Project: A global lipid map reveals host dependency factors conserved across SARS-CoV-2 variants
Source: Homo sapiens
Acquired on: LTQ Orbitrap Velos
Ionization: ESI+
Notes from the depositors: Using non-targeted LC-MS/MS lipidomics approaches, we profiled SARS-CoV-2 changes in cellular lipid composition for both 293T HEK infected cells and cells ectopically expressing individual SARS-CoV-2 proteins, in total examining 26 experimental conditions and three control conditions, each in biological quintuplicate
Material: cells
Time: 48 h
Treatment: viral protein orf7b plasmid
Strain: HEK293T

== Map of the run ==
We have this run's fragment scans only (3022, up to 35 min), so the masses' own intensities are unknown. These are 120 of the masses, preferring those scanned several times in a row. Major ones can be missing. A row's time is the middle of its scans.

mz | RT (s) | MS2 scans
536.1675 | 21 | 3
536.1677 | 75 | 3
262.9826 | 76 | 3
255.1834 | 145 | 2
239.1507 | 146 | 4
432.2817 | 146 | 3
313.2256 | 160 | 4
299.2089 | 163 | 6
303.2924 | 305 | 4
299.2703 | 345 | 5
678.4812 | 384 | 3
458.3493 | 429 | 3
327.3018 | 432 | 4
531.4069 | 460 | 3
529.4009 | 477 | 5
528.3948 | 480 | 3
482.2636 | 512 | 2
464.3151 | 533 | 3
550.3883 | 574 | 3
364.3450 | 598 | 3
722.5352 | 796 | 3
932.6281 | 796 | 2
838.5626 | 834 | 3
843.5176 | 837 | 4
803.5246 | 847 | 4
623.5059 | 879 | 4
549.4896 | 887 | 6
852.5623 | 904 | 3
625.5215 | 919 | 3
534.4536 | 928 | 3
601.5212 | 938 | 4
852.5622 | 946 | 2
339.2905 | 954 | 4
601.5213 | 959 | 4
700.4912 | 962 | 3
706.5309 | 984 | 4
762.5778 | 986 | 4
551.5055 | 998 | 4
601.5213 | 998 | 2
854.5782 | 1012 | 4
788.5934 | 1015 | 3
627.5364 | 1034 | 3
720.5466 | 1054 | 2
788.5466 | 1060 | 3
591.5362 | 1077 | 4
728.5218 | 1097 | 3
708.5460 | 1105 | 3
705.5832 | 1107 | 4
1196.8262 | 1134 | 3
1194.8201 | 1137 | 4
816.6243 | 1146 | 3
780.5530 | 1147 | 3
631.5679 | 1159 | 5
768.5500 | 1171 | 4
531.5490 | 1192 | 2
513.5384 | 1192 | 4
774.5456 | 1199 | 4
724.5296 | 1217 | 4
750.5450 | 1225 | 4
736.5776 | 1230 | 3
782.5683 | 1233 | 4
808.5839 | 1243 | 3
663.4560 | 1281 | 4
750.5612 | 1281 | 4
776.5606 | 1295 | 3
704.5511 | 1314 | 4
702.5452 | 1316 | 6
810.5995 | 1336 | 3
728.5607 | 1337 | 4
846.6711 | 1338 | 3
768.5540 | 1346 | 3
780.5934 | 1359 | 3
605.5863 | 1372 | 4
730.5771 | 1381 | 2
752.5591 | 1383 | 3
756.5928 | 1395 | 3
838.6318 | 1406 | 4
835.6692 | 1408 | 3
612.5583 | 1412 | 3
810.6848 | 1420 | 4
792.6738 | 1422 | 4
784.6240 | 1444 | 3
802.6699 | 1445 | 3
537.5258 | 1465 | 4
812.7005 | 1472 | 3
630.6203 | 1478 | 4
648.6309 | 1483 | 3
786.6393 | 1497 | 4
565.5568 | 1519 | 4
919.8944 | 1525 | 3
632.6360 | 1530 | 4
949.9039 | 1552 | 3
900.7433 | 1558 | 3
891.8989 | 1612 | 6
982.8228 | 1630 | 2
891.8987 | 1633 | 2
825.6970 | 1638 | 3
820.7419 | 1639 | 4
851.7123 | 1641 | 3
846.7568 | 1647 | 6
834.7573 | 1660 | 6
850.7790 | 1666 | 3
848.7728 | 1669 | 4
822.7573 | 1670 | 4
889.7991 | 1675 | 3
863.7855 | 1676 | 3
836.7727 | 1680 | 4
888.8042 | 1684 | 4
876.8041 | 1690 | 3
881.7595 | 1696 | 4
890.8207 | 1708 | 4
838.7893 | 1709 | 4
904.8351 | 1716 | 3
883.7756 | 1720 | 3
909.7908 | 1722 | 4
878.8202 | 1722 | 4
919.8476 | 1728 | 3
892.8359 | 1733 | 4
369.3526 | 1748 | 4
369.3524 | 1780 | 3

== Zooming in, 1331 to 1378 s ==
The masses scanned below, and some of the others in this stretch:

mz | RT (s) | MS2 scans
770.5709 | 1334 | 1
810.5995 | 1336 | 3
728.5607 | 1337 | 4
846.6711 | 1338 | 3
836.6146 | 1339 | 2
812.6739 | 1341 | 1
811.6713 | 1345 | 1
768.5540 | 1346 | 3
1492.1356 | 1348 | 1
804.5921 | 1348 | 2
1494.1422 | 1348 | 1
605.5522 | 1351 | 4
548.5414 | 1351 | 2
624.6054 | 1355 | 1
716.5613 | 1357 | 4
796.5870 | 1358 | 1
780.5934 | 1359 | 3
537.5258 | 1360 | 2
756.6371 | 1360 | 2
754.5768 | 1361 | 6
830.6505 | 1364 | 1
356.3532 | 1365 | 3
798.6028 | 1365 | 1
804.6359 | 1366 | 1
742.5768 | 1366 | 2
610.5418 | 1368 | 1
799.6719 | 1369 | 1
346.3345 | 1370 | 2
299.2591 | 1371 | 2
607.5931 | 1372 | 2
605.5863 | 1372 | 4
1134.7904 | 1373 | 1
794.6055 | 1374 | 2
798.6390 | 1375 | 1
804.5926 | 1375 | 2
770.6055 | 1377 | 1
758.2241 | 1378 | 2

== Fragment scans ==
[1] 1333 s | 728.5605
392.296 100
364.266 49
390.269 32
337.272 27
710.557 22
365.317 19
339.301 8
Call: The ion is C41H79NO7P+.
Fragment ions:
  392.296 = C27H38NO+

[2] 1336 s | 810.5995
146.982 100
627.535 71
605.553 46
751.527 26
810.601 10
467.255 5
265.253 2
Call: Tentative composition C44H86NNaO8P+. A better scan would help confirm this.
Fragment ions:
  146.982 = C2H5NaO4P+
  467.255 = C23H41NaO6P+
  605.553 = C39H73O4+
  627.535 = C39H72NaO4+
  751.527 = C41H77NaO8P+
  810.601 = C44H86NNaO8P+ (precursor)

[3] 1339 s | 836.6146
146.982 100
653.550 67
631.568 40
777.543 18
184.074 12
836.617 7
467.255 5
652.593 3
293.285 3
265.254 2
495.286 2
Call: Ion C46H88NNaO8P+, likely [M+Na]+ of C46H88NO8P; structure open. A better scan would help confirm this.
Fragment ions:
  146.982 = C2H5NaO4P+
  467.255 = C23H41NaO6P+
  631.568 = C41H75O4+
  777.543 = C43H79NaO8P+
  836.617 = C46H88NNaO8P+ (precursor)

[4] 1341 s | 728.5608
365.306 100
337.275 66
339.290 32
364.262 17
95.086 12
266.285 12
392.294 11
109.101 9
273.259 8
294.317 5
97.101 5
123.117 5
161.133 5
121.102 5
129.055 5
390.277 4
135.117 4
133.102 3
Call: Ion C41H79NO7P+, likely [M+H]+ of C41H78NO7P; structure open.
Fragment ions:
  95.086 = C7H11+
  97.101 = C7H13+
  109.101 = C8H13+
  121.102 = C9H13+
  123.117 = C9H15+
  129.055 = C6H9O3+
  161.133 = C12H17+
  266.285 = C18H36N+
  273.259 = C20H33+
  294.317 = C20H40N+
  337.275 = C21H37O3+
  339.290 = C21H39O3+
  364.262 = C18H39NO4P+
  365.306 = C23H41O3+
  392.294 = C20H43NO4P+

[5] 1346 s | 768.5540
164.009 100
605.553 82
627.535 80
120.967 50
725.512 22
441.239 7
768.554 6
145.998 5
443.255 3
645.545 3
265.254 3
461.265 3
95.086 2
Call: [M+Na]+ of PE 36:1, C41H80NO8P.
Fragment ions:
  145.998 = C2H6NNaO3P+
  164.009 = C2H8NNaO4P+
  441.239 = C21H39NaO6P+
  605.553 = C39H73O4+
  627.535 = C39H72NaO4+
  725.512 = C39H75NaO8P+
  768.554 = C41H80NNaO8P+ (precursor)

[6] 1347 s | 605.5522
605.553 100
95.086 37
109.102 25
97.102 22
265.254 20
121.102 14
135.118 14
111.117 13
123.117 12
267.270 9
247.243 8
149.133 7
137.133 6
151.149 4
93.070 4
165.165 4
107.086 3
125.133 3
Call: The ion is C39H73O4+.
Fragment ions:
  93.070 = C7H9+
  95.086 = C7H11+
  97.102 = C7H13+
  107.086 = C8H11+
  109.102 = C8H13+
  111.117 = C8H15+
  121.102 = C9H13+
  123.117 = C9H15+
  125.133 = C9H17+
  135.118 = C10H15+
  137.133 = C10H17+
  149.133 = C11H17+
  151.149 = C11H19+
  165.165 = C12H21+
  247.243 = C18H31+
  265.254 = C18H33O+
  267.270 = C18H35O+
  605.553 = C39H73O4+ (precursor)

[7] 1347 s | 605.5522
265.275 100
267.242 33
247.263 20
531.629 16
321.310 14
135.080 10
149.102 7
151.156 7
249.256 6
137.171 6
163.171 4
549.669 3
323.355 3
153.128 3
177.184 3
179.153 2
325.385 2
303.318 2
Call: Tentative composition C39H73O4+. A better scan would help confirm this. Much of the strong signal is not assigned to this ion.

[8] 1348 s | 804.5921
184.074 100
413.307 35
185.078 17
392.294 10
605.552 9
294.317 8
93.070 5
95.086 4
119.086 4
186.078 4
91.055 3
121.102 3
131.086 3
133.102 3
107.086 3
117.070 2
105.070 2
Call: The ion is C47H83NO7P+.
Fragment ions:
  93.070 = C7H9+
  184.074 = C5H15NO4P+
  294.317 = C20H40N+
  392.294 = C20H43NO4P+
  413.307 = C27H41O3+
  605.552 = C39H73O4+

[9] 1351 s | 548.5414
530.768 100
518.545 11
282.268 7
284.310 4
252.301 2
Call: The ion is C36H70NO2+. A better scan would help confirm this. Much of the strong signal is not assigned to this ion.

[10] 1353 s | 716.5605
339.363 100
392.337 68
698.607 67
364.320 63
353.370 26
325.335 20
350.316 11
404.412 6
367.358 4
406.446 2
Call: The ion is C40H79NO7P+. A better scan would help confirm this.

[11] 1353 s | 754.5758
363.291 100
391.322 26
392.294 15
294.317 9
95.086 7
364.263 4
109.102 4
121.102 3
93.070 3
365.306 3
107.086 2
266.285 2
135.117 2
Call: The ion is C43H81NO7P+. Class: Glycerophospholipids.
Fragment ions:
  95.086 = C7H11+
  294.317 = C20H40N+
  363.291 = C23H39O3+
  364.263 = C18H39NO4P+
  391.322 = C25H43O3+
  392.294 = C20H43NO4P+

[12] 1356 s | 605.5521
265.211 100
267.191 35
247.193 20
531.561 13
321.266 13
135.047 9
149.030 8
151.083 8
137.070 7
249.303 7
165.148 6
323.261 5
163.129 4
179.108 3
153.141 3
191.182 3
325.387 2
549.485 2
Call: Tentative composition C39H73O4+. A better scan would help confirm this. Much of the strong signal is not assigned to this ion.

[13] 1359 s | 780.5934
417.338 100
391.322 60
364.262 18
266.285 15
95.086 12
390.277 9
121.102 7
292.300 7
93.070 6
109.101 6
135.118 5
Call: The ion is C45H83NO7P+. Class: Glycerophospholipids.
Fragment ions:
  93.070 = C7H9+
  95.086 = C7H11+
  109.101 = C8H13+
  121.102 = C9H13+
  135.118 = C10H15+
  266.285 = C18H36N+
  292.300 = C20H38N+
  364.262 = C18H39NO4P+
  390.277 = C20H41NO4P+
  391.322 = C25H43O3+
  417.338 = C27H45O3+

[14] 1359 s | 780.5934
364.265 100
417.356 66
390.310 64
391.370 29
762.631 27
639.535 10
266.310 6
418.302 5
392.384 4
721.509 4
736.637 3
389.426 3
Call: Tentative composition C45H83NO7P+.

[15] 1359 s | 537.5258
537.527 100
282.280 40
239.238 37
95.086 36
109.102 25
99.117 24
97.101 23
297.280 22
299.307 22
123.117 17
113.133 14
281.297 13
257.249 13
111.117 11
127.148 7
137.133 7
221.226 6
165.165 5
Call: Fragments with one fitting formula: 137.133 C10H17+, 127.148 C9H19+, 123.117 C9H15+, 113.133 C8H17+, 111.117 C8H15+, 109.102 C8H13+, 99.117 C7H15+, 97.101 C7H13+, 95.086 C7H11+. Formula: undetermined. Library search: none.

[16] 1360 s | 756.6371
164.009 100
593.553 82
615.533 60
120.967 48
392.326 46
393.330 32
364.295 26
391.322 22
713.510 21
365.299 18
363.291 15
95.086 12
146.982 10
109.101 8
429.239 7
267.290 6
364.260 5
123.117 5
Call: Fragments with one fitting formula: 109.101 C8H13+, 95.086 C7H11+. Formula: undetermined. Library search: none.

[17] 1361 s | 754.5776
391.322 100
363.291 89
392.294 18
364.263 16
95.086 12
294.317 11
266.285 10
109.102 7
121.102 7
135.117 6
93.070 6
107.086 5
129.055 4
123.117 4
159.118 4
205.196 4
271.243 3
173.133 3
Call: The ion is C43H81NO7P+.
Fragment ions:
  93.070 = C7H9+
  95.086 = C7H11+
  107.086 = C8H11+
  109.102 = C8H13+
  121.102 = C9H13+
  129.055 = C6H9O3+
  135.117 = C10H15+
  266.285 = C18H36N+
  294.317 = C20H40N+
  363.291 = C23H39O3+
  364.263 = C18H39NO4P+
  391.322 = C25H43O3+
  392.294 = C20H43NO4P+

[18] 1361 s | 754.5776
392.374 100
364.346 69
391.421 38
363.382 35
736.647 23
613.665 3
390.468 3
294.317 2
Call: Tentative composition C43H81NO7P+. A better scan would help confirm this. Much of the strong signal is not assigned to this ion.

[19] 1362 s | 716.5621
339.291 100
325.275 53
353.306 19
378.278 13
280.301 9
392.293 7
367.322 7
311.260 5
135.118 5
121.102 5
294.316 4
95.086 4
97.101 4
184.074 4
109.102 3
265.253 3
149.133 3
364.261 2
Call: Ion C40H79NO7P+, likely [M+H]+ of C40H78NO7P; structure open.
Fragment ions:
  95.086 = C7H11+
  121.102 = C9H13+
  135.118 = C10H15+
  280.301 = C19H38N+
  294.316 = C20H40N+
  311.260 = C19H35O3+
  325.275 = C20H37O3+
  339.291 = C21H39O3+
  353.306 = C22H41O3+
  367.322 = C23H43O3+
  378.278 = C19H41NO4P+
  392.293 = C20H43NO4P+

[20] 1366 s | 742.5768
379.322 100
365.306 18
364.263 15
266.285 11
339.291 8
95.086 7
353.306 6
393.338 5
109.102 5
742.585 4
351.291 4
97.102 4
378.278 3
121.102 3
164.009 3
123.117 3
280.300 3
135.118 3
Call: Ion C42H81NO7P+, likely [M+H]+ of C42H80NO7P; structure open.
Fragment ions:
  95.086 = C7H11+
  109.102 = C8H13+
  266.285 = C18H36N+
  339.291 = C21H39O3+
  353.306 = C22H41O3+
  364.263 = C18H39NO4P+
  365.306 = C23H41O3+
  379.322 = C24H43O3+
  393.338 = C25H45O3+
  742.585 = C42H81NO7P+ (precursor)

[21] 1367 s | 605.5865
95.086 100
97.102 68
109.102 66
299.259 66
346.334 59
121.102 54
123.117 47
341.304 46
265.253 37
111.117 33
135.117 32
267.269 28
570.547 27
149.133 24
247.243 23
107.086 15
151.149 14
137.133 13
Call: Fragments with one fitting formula: 151.149 C11H19+, 149.133 C11H17+, 137.133 C10H17+, 135.117 C10H15+, 123.117 C9H15+, 121.102 C9H13+, 111.117 C8H15+, 109.102 C8H13+, 107.086 C8H11+, 97.102 C7H13+, 95.086 C7H11+. Formula candidates: C40H77O3+, score 0.27. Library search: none.

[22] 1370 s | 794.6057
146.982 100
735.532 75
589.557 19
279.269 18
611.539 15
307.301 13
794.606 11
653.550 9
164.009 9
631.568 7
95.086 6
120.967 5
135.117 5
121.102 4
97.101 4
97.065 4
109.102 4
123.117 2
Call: A weak lead: PC O-36:2, C44H86NO7P, [M+Na]+.
Fragment ions:
  95.086 = C7H11+
  121.102 = C9H13+
  135.117 = C10H15+
  146.982 = C2H5NaO4P+
  164.009 = C2H8NNaO4P+
  279.269 = C19H35O+
  307.301 = C21H39O+
  589.557 = C39H73O3+
  611.539 = C39H72NaO3+
  735.532 = C41H77NaO7P+
  794.606 = C44H86NNaO7P+ (precursor)

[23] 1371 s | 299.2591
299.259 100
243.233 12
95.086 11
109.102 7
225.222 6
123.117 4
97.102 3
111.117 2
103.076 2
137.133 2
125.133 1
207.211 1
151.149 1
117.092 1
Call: The ion is C18H35O3+.
Fragment ions:
  95.086 = C7H11+
  97.102 = C7H13+
  103.076 = C5H11O2+
  109.102 = C8H13+
  111.117 = C8H15+
  117.092 = C6H13O2+
  123.117 = C9H15+
  125.133 = C9H17+
  137.133 = C10H17+
  151.149 = C11H19+
  207.211 = C15H27+
  225.222 = C15H29O+
  243.233 = C15H31O2+
  299.259 = C18H35O3+ (precursor)

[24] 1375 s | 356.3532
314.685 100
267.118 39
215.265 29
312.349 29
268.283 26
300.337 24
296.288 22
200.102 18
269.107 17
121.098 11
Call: Tentative composition C22H46NO2+.

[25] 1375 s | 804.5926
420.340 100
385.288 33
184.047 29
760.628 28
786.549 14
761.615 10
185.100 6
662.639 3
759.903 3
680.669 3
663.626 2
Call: The ion is C47H83NO7P+. A better scan would help confirm this.
Fragment ions:
  385.288 = C22H42O3P+

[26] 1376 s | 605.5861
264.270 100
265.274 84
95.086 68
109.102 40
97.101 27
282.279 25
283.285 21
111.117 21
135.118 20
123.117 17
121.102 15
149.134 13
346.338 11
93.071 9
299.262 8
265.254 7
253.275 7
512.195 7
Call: Fragments with one fitting formula: 123.117 C9H15+, 111.117 C8H15+, 109.102 C8H13+, 97.101 C7H13+, 95.086 C7H11+, 93.071 C7H9+. Formula: undetermined. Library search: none.

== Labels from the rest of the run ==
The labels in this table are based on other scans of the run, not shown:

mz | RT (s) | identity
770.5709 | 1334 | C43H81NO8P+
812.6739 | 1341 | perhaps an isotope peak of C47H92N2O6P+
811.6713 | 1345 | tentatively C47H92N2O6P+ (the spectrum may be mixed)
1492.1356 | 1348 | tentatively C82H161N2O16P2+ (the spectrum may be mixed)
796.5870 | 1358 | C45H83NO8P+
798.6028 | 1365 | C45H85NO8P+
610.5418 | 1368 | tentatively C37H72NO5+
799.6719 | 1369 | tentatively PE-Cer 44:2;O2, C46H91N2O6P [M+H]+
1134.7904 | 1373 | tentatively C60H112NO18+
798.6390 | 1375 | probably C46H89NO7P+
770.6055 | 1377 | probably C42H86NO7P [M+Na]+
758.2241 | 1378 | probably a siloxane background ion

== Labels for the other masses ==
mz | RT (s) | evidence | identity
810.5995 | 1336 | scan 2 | tentatively C44H86NNaO8P+
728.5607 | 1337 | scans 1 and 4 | probably C41H78NO7P [M+H]+
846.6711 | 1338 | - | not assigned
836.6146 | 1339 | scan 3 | probably C46H88NO8P [M+Na]+
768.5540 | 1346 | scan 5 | PE 36:1, C41H80NO8P [M+Na]+
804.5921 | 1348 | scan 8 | C47H83NO7P+
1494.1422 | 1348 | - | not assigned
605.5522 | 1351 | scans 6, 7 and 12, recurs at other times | C39H73O4+ (perhaps background, or a peak's tail)
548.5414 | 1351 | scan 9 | probably C36H70NO2+ (the spectrum may be mixed)
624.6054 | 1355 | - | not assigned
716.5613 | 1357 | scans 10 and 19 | probably C40H78NO7P [M+H]+
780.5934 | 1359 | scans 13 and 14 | C45H83NO7P+
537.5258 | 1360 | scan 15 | not assigned
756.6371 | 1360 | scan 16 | not assigned
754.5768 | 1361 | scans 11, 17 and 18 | C43H81NO7P+
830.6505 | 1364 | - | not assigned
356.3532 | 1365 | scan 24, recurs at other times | tentatively C22H46NO2+ (perhaps background, or a peak's tail)
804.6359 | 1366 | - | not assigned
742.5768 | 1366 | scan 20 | probably C42H80NO7P [M+H]+
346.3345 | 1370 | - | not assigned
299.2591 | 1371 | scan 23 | C18H35O3+
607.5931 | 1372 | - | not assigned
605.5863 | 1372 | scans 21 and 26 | not assigned
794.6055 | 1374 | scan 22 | tentatively PC O-36:2, C44H86NO7P [M+Na]+
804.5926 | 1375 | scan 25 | probably C47H83NO7P+